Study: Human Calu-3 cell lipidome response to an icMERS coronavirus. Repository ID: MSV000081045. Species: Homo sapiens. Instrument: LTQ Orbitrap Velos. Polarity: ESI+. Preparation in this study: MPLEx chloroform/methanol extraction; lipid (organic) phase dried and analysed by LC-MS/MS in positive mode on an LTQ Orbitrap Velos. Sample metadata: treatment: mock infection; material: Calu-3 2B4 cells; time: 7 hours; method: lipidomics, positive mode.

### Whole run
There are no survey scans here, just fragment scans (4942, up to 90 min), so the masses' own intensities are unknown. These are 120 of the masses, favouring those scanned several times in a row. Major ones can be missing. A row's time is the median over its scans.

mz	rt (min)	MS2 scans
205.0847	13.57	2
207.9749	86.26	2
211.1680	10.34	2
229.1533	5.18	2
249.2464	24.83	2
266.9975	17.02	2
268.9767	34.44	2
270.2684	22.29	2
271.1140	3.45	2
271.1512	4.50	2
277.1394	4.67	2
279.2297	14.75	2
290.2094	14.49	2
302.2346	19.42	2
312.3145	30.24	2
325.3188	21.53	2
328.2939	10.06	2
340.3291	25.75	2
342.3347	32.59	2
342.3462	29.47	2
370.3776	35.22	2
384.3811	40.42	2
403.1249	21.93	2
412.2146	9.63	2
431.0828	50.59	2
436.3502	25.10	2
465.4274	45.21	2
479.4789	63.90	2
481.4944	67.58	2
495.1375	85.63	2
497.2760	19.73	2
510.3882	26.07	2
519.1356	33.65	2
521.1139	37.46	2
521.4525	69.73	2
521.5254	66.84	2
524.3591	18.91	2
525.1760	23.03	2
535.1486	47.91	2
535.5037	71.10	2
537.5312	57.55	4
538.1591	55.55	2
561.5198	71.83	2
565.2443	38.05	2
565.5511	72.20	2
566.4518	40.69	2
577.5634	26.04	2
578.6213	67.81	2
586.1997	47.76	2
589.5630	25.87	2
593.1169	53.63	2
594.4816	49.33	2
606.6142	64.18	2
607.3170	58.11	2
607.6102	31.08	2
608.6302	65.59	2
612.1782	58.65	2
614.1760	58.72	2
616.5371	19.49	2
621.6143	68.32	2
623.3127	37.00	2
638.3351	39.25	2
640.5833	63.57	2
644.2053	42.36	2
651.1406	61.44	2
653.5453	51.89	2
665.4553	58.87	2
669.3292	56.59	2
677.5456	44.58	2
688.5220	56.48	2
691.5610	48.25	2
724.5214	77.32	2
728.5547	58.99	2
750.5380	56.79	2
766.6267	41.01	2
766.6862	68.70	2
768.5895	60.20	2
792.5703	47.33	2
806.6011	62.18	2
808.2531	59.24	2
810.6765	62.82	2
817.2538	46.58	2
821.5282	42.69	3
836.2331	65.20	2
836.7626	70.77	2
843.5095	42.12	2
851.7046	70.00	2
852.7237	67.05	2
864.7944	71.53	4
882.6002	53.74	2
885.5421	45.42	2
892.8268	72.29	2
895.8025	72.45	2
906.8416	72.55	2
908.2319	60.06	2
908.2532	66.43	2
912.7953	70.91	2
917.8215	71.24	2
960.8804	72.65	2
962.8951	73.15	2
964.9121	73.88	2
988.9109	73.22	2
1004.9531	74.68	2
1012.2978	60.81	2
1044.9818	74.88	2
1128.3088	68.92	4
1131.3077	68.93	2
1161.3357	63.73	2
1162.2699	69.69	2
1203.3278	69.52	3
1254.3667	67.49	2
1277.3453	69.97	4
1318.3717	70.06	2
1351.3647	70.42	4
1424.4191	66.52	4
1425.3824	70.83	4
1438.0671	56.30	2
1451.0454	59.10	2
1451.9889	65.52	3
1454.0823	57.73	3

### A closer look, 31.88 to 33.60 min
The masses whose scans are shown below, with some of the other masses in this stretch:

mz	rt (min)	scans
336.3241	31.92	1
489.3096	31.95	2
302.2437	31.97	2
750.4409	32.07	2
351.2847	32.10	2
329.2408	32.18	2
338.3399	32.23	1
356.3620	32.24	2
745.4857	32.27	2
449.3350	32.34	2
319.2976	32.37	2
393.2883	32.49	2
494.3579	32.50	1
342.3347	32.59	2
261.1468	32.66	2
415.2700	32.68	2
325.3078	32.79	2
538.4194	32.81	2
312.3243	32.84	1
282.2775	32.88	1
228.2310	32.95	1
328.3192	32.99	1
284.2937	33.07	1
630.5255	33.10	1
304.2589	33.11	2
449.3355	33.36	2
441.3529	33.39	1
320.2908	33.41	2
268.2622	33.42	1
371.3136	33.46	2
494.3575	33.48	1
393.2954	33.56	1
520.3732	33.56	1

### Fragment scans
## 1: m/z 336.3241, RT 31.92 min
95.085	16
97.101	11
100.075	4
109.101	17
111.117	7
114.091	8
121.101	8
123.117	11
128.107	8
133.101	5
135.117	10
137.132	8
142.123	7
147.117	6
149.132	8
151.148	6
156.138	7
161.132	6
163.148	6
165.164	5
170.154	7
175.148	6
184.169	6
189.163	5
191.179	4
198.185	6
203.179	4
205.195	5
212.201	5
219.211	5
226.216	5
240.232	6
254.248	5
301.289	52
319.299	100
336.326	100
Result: Composition C22H42NO+; not identified further.
Annotated peaks:
- 95.085 C7H11+
- 97.101 C7H13+
- 100.075 C5H10NO+
- 109.101 C8H13+
- 111.117 C8H15+
- 114.091 C6H12NO+
- 121.101 C9H13+
- 123.117 C9H15+
- 128.107 C7H14NO+
- 133.101 C10H13+
- 135.117 C10H15+
- 137.132 C10H17+ (C12H25NO lost)
- 142.123 C8H16NO+ (C14H26 lost)
- 147.117 C11H15+
- 149.132 C11H17+ (C11H25NO lost)
- 151.148 C11H19+ (C11H23NO lost)
- 156.138 C9H18NO+ (C13H24 lost)
- 161.132 C12H17+
- 163.148 C12H19+ (C10H23NO lost)
- 165.164 C12H21+ (C10H21NO lost)
- 170.154 C10H20NO+ (C12H22 lost)
- 175.148 C13H19+
- 184.169 C11H22NO+ (C11H20 lost)
- 191.179 C14H23+ (C8H19NO lost)
- 198.185 C12H24NO+ (C10H18 lost)
- 205.195 C15H25+ (C7H17NO lost)
- 212.201 C13H26NO+ (C9H16 lost)
- 219.211 C16H27+ (C6H15NO lost)
- 226.216 C14H28NO+ (C8H14 lost)
- 240.232 C15H30NO+ (C7H12 lost)
- 254.248 C16H32NO+ (C6H10 lost)
- 301.289 C22H37+ (H2O + NH3 lost)
- 319.299 C22H39O+ (NH3 lost)
- 336.326 precursor

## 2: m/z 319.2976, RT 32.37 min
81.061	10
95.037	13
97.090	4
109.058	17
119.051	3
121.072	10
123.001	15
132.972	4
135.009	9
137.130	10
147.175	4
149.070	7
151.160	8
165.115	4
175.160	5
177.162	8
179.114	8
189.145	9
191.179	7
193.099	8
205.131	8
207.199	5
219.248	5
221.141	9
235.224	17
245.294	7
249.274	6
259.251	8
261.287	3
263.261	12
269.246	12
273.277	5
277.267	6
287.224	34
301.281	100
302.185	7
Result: Composition C22H39O+; not identified further. This scan alone may not settle the call. Some main peaks are unassigned, so the spectrum may be mixed.

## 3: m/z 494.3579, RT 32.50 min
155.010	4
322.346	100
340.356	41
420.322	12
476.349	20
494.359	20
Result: Lipid LPE O-20:1 (C25H52NO6P, [M+H]+); chains and positions are not fixed.
Annotated peaks:
- 155.010 C3H8O5P+
- 322.346 C22H44N+ (C3H9O6P lost)
- 340.356 C22H46NO+ (C3H7O5P lost)
- 420.322 C22H47NO4P+ (C3H6O2 lost)
- 476.349 C25H51NO5P+ (H2O lost)
- 494.359 precursor

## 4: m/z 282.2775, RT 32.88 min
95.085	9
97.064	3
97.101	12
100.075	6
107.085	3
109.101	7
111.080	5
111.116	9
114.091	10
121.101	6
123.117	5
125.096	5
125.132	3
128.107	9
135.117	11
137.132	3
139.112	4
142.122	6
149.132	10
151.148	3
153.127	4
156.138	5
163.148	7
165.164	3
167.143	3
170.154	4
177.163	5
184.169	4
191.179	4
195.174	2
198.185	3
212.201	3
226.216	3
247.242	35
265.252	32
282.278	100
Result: Tentatively the lipid FA 18:1 amide (C18H35NO, [M+H]+).
Annotated peaks:
- 95.085 C7H11+ (C11H25NO lost)
- 97.064 C6H9O+ (C12H27N lost)
- 97.101 C7H13+ (C11H23NO lost)
- 100.075 C5H10NO+ (C13H26 lost)
- 107.085 C8H11+
- 109.101 C8H13+ (C10H23NO lost)
- 111.080 C7H11O+ (C11H25N lost)
- 111.116 C8H15+ (C10H21NO lost)
- 114.091 C6H12NO+ (C12H24 lost)
- 121.101 C9H13+
- 123.117 C9H15+ (C9H21NO lost)
- 125.096 C8H13O+ (C10H23N lost)
- 125.132 C9H17+ (C9H19NO lost)
- 128.107 C7H14NO+ (C11H22 lost)
- 135.117 C10H15+
- 137.132 C10H17+ (C8H19NO lost)
- 139.112 C9H15O+ (C9H21N lost)
- 142.122 C8H16NO+ (C10H20 lost)
- 149.132 C11H17+
- 151.148 C11H19+ (C7H17NO lost)
- 153.127 C10H17O+ (C8H19N lost)
- 156.138 C9H18NO+ (C9H18 lost)
- 165.164 C12H21+ (C6H15NO lost)
- 167.143 C11H19O+ (C7H17N lost)
- 170.154 C10H20NO+ (C8H16 lost)
- 184.169 C11H22NO+ (C7H14 lost)
- 195.174 C13H23O+ (C5H13N lost)
- 198.185 C12H24NO+ (C6H12 lost)
- 212.201 C13H26NO+ (C5H10 lost)
- 226.216 C14H28NO+ (C4H8 lost)
- 247.242 C18H31+ (H2O + NH3 lost)
- 265.252 C18H33O+ (NH3 lost)
- 282.278 precursor

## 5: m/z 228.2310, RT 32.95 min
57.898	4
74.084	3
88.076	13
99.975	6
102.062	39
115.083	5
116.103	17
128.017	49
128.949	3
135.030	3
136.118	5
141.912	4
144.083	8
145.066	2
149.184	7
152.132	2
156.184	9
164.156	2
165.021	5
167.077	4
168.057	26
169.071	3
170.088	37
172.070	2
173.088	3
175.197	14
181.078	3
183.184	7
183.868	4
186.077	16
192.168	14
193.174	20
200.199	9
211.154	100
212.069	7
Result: Tentative composition C14H30NO+. This scan alone may not settle the call. Some main peaks are unassigned, so the spectrum may be mixed.

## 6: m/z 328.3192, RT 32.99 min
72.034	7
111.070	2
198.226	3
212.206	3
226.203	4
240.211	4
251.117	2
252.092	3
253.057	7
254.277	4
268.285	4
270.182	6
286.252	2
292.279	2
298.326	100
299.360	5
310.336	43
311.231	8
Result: Tentative composition C20H42NO2+. Some main peaks are unassigned, so the spectrum may be mixed.

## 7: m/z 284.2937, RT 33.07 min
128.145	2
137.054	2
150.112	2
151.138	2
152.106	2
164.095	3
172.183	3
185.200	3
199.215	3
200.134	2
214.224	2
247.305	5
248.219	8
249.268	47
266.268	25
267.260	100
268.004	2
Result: Tentative composition C18H38NO+. This scan alone may not settle the call. Some main peaks are unassigned, so the spectrum may be mixed.

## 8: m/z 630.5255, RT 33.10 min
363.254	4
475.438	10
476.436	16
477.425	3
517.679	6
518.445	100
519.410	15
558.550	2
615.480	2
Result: Likely inorganic or metal-containing ion. This scan alone may not settle the call.

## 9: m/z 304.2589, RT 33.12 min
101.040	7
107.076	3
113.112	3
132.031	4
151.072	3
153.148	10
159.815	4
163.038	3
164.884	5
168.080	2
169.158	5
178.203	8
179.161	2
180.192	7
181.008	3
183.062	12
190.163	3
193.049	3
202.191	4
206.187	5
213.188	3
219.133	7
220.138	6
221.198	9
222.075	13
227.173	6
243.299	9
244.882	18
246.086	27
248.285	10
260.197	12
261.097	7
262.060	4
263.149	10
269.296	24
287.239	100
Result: Composition C18H35NNaO+; not identified further. This ion alone may not settle the call. Some main peaks are unassigned, so the spectrum may be mixed.

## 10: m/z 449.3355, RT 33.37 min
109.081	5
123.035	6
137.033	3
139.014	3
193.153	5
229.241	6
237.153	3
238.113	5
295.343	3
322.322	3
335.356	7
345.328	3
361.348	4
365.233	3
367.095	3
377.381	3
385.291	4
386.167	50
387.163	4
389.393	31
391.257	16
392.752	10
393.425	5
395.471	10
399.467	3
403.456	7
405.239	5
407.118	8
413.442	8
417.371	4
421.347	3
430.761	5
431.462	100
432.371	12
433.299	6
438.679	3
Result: Tentative composition C26H45N2O4+. This scan alone may not settle the call. Some main peaks are unassigned, so the spectrum may be mixed.

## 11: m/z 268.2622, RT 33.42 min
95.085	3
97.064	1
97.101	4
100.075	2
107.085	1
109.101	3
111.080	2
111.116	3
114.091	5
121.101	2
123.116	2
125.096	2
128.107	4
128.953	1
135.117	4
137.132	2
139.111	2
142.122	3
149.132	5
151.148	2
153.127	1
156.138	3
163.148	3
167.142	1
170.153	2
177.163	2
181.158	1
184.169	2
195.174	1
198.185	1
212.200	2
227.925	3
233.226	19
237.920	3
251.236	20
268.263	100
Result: Tentatively the lipid FA 17:1 amide (C17H33NO, [M+H]+).
Annotated peaks:
- 95.085 C7H11+ (C10H23NO lost)
- 97.064 C6H9O+ (C11H25N lost)
- 97.101 C7H13+ (C10H21NO lost)
- 100.075 C5H10NO+ (C12H24 lost)
- 107.085 C8H11+
- 109.101 C8H13+ (C9H21NO lost)
- 111.080 C7H11O+ (C10H23N lost)
- 111.116 C8H15+ (C9H19NO lost)
- 114.091 C6H12NO+ (C11H22 lost)
- 121.101 C9H13+
- 123.116 C9H15+ (C8H19NO lost)
- 125.096 C8H13O+ (C9H21N lost)
- 128.107 C7H14NO+ (C10H20 lost)
- 135.117 C10H15+
- 137.132 C10H17+ (C7H17NO lost)
- 139.111 C9H15O+ (C8H19N lost)
- 142.122 C8H16NO+ (C9H18 lost)
- 151.148 C11H19+ (C6H15NO lost)
- 153.127 C10H17O+ (C7H17N lost)
- 156.138 C9H18NO+ (C8H16 lost)
- 167.142 C11H19O+ (C6H15N lost)
- 170.153 C10H20NO+ (C7H14 lost)
- 181.158 C12H21O+ (C5H13N lost)
- 184.169 C11H22NO+ (C6H12 lost)
- 195.174 C13H23O+ (C4H11N lost)
- 198.185 C12H24NO+ (C5H10 lost)
- 212.200 C13H26NO+ (C4H8 lost)
- 233.226 C17H29+ (H2O + NH3 lost)
- 251.236 C17H31O+ (NH3 lost)
- 268.263 precursor

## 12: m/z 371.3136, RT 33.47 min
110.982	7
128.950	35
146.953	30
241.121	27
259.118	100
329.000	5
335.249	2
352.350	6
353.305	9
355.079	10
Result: Composition C22H43O4+; not identified further. This scan alone may not settle the call. Some main peaks are unassigned, so the spectrum may be mixed.

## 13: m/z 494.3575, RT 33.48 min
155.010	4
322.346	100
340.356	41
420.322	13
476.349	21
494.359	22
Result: Lipid LPE O-20:1 (C25H52NO6P, [M+H]+); chains and positions are not fixed.
Annotated peaks:
- 155.010 C3H8O5P+
- 322.346 C22H44N+ (C3H9O6P lost)
- 340.356 C22H46NO+ (C3H7O5P lost)
- 420.322 C22H47NO4P+ (C3H6O2 lost)
- 476.349 C25H51NO5P+ (H2O lost)
- 494.359 precursor

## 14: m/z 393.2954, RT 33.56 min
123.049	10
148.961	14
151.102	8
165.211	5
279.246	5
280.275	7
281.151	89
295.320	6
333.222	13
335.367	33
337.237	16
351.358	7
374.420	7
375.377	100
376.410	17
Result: Tentative composition C22H42NaO4+. This ion alone may not settle the call.

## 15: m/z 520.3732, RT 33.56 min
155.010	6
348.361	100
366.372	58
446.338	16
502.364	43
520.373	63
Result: Likely the lipid LPC O-19:2 (C27H54NO6P, [M+H]+).
Annotated peaks:
- 155.010 C3H8O5P+
- 348.361 C24H46N+ (C3H9O6P lost)
- 366.372 C24H48NO+ (C3H7O5P lost)
- 446.338 C24H49NO4P+ (C3H6O2 lost)
- 502.364 C27H53NO5P+ (H2O lost)
- 520.373 precursor

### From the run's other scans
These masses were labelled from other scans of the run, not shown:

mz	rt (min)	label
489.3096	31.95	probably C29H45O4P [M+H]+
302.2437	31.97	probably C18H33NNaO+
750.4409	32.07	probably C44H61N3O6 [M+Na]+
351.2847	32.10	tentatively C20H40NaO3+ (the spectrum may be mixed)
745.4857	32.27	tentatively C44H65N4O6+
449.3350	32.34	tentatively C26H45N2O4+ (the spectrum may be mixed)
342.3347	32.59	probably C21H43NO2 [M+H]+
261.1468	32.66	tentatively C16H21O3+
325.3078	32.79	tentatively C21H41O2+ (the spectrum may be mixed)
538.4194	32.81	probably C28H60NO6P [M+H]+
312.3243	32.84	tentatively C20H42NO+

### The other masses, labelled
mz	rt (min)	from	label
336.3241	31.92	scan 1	C22H42NO+
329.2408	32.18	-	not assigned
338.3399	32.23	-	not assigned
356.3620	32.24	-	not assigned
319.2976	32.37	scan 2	probably C22H39O+ (the spectrum may be mixed)
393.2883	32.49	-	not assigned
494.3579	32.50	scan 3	LPE O-20:1, C25H52NO6P [M+H]+
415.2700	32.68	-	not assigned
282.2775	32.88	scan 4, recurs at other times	tentatively FA 18:1 amide, C18H35NO [M+H]+, usually a lab contaminant (perhaps background, or a peak's tail)
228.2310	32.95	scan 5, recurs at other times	tentatively C14H30NO+ (the spectrum may be mixed) (perhaps background, or a peak's tail)
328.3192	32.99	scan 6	tentatively C20H42NO2+ (the spectrum may be mixed)
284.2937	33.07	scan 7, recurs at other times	tentatively C18H38NO+ (the spectrum may be mixed) (perhaps background, or a peak's tail)
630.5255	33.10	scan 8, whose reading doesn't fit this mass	not assigned
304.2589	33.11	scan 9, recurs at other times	probably C18H35NNaO+ (the spectrum may be mixed) (perhaps background, or a peak's tail)
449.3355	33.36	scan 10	tentatively C26H45N2O4+ (the spectrum may be mixed)
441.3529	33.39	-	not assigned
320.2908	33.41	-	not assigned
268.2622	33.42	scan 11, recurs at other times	tentatively FA 17:1 amide, C17H33NO [M+H]+, usually a lab contaminant (perhaps background, or a peak's tail)
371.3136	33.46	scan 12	probably C22H43O4+ (the spectrum may be mixed)
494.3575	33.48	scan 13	LPE O-20:1, C25H52NO6P [M+H]+
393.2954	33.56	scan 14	tentatively C22H42NaO4+
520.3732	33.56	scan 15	likely LPC O-19:2, C27H54NO6P [M+H]+